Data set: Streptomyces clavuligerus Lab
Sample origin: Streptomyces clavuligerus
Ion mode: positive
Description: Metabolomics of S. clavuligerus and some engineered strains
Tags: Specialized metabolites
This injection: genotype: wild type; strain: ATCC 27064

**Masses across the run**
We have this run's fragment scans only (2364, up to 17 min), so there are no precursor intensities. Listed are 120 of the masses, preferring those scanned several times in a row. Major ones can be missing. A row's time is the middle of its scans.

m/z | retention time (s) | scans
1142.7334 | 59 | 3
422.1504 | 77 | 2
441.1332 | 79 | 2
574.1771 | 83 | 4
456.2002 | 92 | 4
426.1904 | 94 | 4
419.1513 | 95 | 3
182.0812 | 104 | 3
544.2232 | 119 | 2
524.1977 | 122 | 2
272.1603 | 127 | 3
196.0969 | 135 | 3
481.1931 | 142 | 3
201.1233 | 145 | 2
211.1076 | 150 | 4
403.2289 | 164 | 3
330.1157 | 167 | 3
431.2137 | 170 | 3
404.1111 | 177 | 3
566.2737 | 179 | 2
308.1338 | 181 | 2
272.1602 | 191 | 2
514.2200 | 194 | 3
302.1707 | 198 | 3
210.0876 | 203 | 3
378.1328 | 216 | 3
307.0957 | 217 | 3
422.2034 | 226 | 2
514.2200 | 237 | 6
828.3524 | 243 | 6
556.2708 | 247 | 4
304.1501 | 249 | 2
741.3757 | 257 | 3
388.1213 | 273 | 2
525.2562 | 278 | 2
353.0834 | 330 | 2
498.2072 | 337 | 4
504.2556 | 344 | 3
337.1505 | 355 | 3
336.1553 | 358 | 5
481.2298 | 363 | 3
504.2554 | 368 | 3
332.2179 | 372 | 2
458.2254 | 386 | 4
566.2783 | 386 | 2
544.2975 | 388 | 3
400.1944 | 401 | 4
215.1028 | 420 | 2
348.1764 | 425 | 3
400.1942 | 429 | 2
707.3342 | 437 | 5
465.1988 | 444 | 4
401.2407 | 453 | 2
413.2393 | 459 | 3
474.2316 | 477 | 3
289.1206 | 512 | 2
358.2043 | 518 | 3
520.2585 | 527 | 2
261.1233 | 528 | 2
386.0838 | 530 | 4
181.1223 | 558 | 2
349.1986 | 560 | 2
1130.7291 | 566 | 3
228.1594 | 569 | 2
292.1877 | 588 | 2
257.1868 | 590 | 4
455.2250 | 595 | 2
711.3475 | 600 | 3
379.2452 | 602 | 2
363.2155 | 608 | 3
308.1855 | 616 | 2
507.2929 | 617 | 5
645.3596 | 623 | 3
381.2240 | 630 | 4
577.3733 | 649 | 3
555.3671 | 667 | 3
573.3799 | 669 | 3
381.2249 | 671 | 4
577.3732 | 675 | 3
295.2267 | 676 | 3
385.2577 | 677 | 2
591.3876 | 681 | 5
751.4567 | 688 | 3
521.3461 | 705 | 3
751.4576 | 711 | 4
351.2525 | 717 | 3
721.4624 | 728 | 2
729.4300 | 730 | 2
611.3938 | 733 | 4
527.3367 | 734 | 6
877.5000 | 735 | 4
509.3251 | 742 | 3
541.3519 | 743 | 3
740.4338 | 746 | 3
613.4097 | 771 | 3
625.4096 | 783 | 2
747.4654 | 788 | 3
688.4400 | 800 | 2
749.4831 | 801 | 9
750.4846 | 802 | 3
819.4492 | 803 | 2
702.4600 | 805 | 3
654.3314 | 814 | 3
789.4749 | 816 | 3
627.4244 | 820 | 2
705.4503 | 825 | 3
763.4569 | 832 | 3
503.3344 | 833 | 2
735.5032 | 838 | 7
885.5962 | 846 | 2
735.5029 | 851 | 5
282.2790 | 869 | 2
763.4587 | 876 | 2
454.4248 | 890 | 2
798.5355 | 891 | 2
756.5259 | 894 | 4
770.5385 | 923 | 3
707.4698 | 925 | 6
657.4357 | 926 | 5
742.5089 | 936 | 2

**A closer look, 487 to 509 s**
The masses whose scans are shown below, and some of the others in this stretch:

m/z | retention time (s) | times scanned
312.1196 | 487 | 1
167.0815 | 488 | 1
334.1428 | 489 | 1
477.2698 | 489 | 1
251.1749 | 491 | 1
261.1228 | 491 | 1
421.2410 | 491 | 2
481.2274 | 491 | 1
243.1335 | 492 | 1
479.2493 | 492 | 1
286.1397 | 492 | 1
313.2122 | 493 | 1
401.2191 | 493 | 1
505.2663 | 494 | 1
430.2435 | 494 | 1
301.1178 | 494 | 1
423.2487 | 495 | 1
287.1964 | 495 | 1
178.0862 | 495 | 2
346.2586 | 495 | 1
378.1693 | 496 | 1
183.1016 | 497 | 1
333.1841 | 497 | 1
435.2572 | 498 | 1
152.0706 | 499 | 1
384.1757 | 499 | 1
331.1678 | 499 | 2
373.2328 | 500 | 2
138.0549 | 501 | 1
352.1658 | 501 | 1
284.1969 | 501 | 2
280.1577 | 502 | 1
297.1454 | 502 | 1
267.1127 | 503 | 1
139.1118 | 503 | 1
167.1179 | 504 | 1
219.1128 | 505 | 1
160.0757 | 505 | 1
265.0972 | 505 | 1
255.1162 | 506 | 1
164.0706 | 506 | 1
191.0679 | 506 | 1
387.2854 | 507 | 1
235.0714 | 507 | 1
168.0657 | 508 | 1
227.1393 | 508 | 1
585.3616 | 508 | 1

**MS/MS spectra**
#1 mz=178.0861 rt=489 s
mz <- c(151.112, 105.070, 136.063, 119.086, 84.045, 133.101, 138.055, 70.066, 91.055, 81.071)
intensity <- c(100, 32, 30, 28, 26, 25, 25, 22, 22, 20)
C10H12NO2+; most likely C10H11NO2 as [M+H]+. No structure assigned. Estimated probability 0.83.

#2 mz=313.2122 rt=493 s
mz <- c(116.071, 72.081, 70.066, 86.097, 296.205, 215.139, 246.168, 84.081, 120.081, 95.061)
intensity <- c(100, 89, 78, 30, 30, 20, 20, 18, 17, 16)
Low-mass fragments fit 120.081 C8H10N+, 116.071 C5H10NO2+, 95.061 C5H7N2+, 86.097 C5H12N+, 84.081 C5H10N+. Often a marker: 120.081 (phenylalanine immonium), 86.097 (leucine or isoleucine immonium), 84.081 (lysine or pipecolate immonium); isomers are possible.

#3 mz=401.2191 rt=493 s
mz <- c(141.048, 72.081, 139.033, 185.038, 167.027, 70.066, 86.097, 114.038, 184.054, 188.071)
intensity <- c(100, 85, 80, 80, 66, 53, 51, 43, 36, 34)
Low-mass fragments fit 86.097 C5H12N+. Often a marker: 86.097 (leucine or isoleucine immonium); isomers are possible.

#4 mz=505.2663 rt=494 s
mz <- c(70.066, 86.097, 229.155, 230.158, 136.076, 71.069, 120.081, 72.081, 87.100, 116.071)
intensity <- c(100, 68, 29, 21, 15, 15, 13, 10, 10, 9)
Assigned ions: 86.097 C5H12N+, 70.066 C4H8N+. C25H37N4O7+; most likely C25H36N4O7 as [M+H]+. No structure assigned. Estimated probability 0.77.

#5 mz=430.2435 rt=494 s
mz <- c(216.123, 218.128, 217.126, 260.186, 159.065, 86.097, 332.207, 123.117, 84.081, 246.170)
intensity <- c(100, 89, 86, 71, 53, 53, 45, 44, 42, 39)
Assigned product ions: 260.186 C13H26NO4+, 216.123 C10H18NO4+, 159.065 C7H11O4+, 86.097 C5H12N+. Tentative composition C21H36NO8+. Estimated probability 0.81.

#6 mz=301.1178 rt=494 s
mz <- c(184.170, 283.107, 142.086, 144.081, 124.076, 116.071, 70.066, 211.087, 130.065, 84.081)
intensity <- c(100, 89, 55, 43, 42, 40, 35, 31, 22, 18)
Precursor loses H2O to 283.107. Low-mass fragments fit 144.081 C10H10N+, 142.086 C7H12NO2+, 130.065 C9H8N+, 124.076 C7H10NO+, 116.071 C5H10NO2+. Often a marker: 130.065 (indole methylene); isomers are possible.

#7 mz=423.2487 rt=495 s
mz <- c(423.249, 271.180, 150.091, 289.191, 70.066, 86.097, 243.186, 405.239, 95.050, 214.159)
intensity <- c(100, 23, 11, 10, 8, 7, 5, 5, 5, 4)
Fragment formulas: 289.191 C17H25N2O2+, 271.180 C17H23N2O+, 243.186 C16H23N2+, 150.091 C9H12NO+, 86.097 C5H12N+, 70.066 C4H8N+. C22H35N2O6+ fits the precursor's mass; [M+H]+ of C22H34N2O6. Structure not assigned.

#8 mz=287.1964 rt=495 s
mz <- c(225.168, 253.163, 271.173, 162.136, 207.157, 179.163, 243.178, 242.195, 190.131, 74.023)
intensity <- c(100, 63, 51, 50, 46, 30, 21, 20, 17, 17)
Unassigned.

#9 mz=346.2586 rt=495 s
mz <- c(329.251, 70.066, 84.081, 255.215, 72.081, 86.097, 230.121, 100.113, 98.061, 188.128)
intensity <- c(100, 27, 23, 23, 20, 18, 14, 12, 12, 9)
Low-mass fragments fit 100.113 C6H14N+, 98.061 C5H8NO+, 86.097 C5H12N+. Often a marker: 86.097 (leucine or isoleucine immonium); isomers are possible.

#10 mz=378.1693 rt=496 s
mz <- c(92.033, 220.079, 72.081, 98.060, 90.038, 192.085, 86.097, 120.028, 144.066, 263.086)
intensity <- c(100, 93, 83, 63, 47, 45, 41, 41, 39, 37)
Low-mass fragments fit 144.066 C6H10NO3+, 98.060 C5H8NO+, 86.097 C5H12N+. Often a marker: 86.097 (leucine or isoleucine immonium); isomers are possible.

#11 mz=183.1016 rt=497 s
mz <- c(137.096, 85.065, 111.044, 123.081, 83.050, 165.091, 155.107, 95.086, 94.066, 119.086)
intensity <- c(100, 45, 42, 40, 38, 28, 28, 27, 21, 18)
Fragment formulas: 137.096 C9H13O+, 111.044 C6H7O2+, 85.065 C5H9O+. The ion is C10H15O3+. Estimated probability 1.00.

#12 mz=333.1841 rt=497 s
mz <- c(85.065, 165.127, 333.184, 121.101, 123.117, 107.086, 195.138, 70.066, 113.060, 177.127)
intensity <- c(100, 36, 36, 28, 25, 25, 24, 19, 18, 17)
Assigned ions: 195.138 C12H19O2+, 165.127 C11H17O+, 123.117 C9H15+, 121.101 C9H13+, 107.086 C8H11+, 85.065 C5H9O+. Tentative composition C15H29N2O4S+. Estimated probability 0.63.

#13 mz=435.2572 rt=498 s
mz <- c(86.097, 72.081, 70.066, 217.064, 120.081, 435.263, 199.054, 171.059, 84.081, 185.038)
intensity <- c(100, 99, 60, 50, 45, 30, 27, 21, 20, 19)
Low-mass fragments fit 120.081 C8H10N+, 86.097 C5H12N+. Often a marker: 120.081 (phenylalanine immonium), 86.097 (leucine or isoleucine immonium); isomers are possible.

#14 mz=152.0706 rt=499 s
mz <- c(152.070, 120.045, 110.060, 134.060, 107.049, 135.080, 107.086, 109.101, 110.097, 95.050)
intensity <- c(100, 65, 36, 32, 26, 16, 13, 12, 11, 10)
Precursor loses H2O to 134.060, CH4O to 120.045, C2H2O to 110.060, CH3NO to 107.049. The ion is C8H10NO2+. A better scan would help confirm this. Estimated probability 0.97.

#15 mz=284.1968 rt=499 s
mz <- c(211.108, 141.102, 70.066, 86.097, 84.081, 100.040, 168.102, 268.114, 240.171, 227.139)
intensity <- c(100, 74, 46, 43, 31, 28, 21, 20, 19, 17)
Tentative composition C14H26N3O3+. This spectrum alone may not be enough to confirm it. Estimated probability 0.73.

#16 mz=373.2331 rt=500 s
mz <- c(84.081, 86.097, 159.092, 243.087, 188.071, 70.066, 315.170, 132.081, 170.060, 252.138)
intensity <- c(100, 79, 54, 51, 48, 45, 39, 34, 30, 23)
Tentative composition C18H33N2O6+. This spectrum alone may not be enough to confirm it. Estimated probability 0.62.

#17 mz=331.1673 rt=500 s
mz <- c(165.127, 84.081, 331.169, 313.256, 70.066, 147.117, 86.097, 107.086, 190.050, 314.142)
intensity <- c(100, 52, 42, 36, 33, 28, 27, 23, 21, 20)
Precursor loses NH3 to 314.142. Peaks explained: 165.127 C11H17O+, 147.117 C11H15+, 84.081 C5H10N+, 70.066 C4H8N+. Tentative composition C15H27N2O4S+. Estimated probability 0.61.

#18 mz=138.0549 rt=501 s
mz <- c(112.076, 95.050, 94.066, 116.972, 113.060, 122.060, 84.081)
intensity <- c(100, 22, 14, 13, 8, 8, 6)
Precursor loses HNCO to 95.050, CO2 to 94.066. Assigned ions: 95.050 C6H7O+, 94.066 C6H8N+. The ion is C7H8NO2+. Some main peaks are unassigned, so the spectrum may be mixed.

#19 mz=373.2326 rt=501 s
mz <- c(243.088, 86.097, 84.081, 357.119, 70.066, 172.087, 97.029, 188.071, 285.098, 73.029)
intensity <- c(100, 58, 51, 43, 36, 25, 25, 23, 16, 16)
Low-mass fragments fit 172.087 C10H10N3+, 97.029 C5H5O2+.

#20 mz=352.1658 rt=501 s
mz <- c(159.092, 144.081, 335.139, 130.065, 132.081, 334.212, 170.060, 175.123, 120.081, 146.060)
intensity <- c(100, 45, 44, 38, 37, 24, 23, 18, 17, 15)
The precursor loses H3N (ammonia) to 335.139. Characteristic ions: 159.092 tryptophan immonium, 130.065 indolylmethyl (quinolinium). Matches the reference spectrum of Trp-Phe. Formula C20H21N3O3, ion [M+H]+, structure NC(Cc1c[nH]c2ccccc12)C(=O)NC(Cc1ccccc1)C(=O)O. Compound class: Organic acids and derivatives > Carboxylic acids and derivatives.

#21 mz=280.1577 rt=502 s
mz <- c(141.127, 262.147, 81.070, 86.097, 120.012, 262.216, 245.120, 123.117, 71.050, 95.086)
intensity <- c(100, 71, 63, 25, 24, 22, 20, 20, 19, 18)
Precursor loses H2O to 262.147, H2O + NH3 to 245.120. Fragments: 262.147 C12H24NO3S+, 141.127 C9H17O+, 81.070 C6H9+. Tentatively S-(1,4-dihydroxynonan-3-yl)-cysteine, CCCCCC(O)C(CCO)SCC(N)C(=O)O (C12H25NO4S, [M+H]+). Estimated probability 0.59. Likely class: Carboxylic acids and derivatives.
Candidates for C12H25NO4S [M+H]+, with the chance of each: 59% S-(1,4-dihydroxynonan-3-yl)-cysteine, CCCCCC(O)C(CCO)SCC(N)C(=O)O | 41% other

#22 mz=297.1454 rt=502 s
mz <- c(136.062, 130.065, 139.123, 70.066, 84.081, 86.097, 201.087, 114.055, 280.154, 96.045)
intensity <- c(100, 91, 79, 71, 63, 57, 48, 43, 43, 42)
Low-mass fragments fit 139.123 C8H15N2+, 136.062 C5H6N5+, 130.065 C9H8N+, 114.055 C5H8NO2+, 86.097 C5H12N+. Often a marker: 136.062 (protonated adenine), 130.065 (indole methylene), 86.097 (leucine or isoleucine immonium); isomers are possible.

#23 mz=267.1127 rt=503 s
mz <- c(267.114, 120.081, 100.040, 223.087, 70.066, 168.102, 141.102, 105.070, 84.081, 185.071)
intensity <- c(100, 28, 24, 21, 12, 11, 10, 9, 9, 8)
Fragment formulas: 120.081 C8H10N+, 100.040 C4H6NO2+. C16H15N2O2+; most likely C16H14N2O2 as [M+H]+. No structure assigned. Estimated probability 0.75.

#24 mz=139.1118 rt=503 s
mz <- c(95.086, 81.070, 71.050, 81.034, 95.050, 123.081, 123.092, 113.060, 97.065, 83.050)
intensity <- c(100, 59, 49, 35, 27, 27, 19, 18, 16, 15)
Fragment formulas: 123.081 C8H11O+, 95.086 C7H11+, 95.050 C6H7O+, 81.070 C6H9+, 81.034 C5H5O+, 71.050 C4H7O+. The ion is C9H15O+. Estimated probability 0.99.

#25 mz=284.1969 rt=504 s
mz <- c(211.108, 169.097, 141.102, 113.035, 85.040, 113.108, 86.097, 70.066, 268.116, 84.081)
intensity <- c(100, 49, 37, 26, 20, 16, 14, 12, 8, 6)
Tentative composition C14H26N3O3+. This spectrum alone may not be enough to confirm it. Estimated probability 0.67.

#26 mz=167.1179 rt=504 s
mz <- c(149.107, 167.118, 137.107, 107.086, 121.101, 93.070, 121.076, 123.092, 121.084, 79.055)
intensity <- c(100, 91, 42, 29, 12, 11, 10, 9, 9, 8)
Assigned product ions: 149.107 C9H13N2+, 137.107 C8H13N2+, 107.086 C8H11+. The ion is C9H15N2O+. Estimated probability 0.99.

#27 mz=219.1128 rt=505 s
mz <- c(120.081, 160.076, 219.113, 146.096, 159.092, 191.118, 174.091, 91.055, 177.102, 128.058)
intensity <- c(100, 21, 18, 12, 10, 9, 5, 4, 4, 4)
Fragment formulas: 191.118 C11H15N2O+, 174.091 C11H12NO+, 160.076 C10H10NO+, 159.092 C10H11N2+, 146.096 C10H12N+, 120.081 C8H10N+. C12H15N2O2+; most likely C12H14N2O2 as [M+H]+. No structure assigned. Estimated probability 0.92. Likely class: Carboxylic acids and derivatives.
Candidates for C12H14N2O2 [M+H]+, with the chance of each: 45% Cyclo(L-Phe-Ala), CC1NC(=O)C(Cc2ccccc2)NC1=O | 55% other

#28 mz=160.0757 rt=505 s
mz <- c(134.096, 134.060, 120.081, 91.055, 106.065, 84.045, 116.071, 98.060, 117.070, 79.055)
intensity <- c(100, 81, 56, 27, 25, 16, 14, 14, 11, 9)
Precursor loses HNCO to 117.070. Peaks explained: 134.060 C8H8NO+, 91.055 C7H7+. The ion is C10H10NO+. Estimated probability 0.95.

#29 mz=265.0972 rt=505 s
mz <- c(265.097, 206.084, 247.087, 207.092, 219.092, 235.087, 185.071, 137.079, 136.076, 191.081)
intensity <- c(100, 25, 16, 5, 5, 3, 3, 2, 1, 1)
Precursor loses H2O to 247.087, CH2O to 235.087, CH2O2 to 219.092. [M+H]+ of C16H12N2O2, probably Perlolyrine, OCc1ccc(-c2nccc3c2[nH]c2ccccc23)o1. Estimated probability 0.73.
Candidates for C16H12N2O2 [M+H]+, with the chance of each: 73% Perlolyrine, OCc1ccc(-c2nccc3c2[nH]c2ccccc23)o1 | 27% other

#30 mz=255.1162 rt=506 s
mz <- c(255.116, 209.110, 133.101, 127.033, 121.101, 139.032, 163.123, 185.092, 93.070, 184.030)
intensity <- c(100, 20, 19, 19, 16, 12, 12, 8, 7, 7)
Assigned product ions: 133.101 C10H13+, 127.033 C5H7N2S+, 121.101 C9H13+. Tentative composition C12H19N2O2S+. Estimated probability 0.76.

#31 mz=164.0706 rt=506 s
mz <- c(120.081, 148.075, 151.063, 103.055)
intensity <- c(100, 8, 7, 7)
Fragments: 120.081 C8H10N+, 103.055 C8H7+. The ion is C9H10NO2+. Estimated probability 0.99.

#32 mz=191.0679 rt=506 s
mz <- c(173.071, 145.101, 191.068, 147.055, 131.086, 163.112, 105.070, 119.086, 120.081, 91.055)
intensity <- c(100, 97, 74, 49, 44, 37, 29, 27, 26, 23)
Low-mass fragments fit 119.086 C9H11+, 105.070 C8H9+, 91.055 C7H7+. Often a marker: 91.055 (benzyl or tropylium); isomers are possible.

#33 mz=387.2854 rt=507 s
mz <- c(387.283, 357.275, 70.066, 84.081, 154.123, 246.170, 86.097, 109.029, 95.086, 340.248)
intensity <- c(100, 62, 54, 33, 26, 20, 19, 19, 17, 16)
Precursor loses CH2O to 357.275. Low-mass fragments fit 154.123 C9H16NO+, 109.029 C6H5O2+, 95.086 C7H11+, 86.097 C5H12N+. Often a marker: 86.097 (leucine or isoleucine immonium); isomers are possible.

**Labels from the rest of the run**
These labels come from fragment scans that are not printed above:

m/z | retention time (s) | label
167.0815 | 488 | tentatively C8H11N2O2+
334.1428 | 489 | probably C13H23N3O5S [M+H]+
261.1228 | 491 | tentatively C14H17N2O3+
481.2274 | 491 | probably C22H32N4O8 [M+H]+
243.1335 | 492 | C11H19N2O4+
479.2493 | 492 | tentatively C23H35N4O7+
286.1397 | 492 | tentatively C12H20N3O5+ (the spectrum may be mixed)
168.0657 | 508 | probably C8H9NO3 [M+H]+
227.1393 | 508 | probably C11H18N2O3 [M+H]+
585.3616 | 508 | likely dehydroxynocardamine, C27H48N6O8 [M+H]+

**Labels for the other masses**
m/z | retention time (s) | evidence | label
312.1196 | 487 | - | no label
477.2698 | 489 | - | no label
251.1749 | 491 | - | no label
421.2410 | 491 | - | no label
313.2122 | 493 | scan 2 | no label
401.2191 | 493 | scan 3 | no label
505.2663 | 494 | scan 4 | probably C25H36N4O7 [M+H]+
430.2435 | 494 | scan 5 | tentatively C21H36NO8+
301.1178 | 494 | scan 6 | no label
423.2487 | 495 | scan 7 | probably C22H34N2O6 [M+H]+
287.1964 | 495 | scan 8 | no label
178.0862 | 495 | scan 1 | probably C10H11NO2 [M+H]+
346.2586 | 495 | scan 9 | no label
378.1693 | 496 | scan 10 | no label
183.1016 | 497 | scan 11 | C10H15O3+
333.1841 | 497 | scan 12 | tentatively C15H29N2O4S+
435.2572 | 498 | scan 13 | no label
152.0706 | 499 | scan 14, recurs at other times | probably C8H10NO2+ (perhaps background, or a peak's tail)
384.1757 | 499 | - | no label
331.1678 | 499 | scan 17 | tentatively C15H27N2O4S+
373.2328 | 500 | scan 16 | tentatively C18H33N2O6+
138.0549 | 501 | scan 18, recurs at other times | probably C7H8NO2+ (the spectrum may be mixed) (perhaps background, or a peak's tail)
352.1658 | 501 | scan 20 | putatively Trp-Phe, C20H21N3O3 [M+H]+
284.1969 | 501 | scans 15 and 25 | tentatively C14H26N3O3+
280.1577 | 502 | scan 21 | tentatively S-(1,4-dihydroxynonan-3-yl)-cysteine, C12H25NO4S [M+H]+
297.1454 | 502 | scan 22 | no label
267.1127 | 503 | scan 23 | probably C16H14N2O2 [M+H]+
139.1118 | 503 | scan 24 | C9H15O+
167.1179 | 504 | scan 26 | C9H15N2O+
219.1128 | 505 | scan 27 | probably C12H14N2O2 [M+H]+
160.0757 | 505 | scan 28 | C10H10NO+
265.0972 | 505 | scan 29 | likely Perlolyrine, C16H12N2O2 [M+H]+
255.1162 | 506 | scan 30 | tentatively C12H19N2O2S+
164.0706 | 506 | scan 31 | C9H10NO2+
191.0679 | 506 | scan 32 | no label
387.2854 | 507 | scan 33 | no label
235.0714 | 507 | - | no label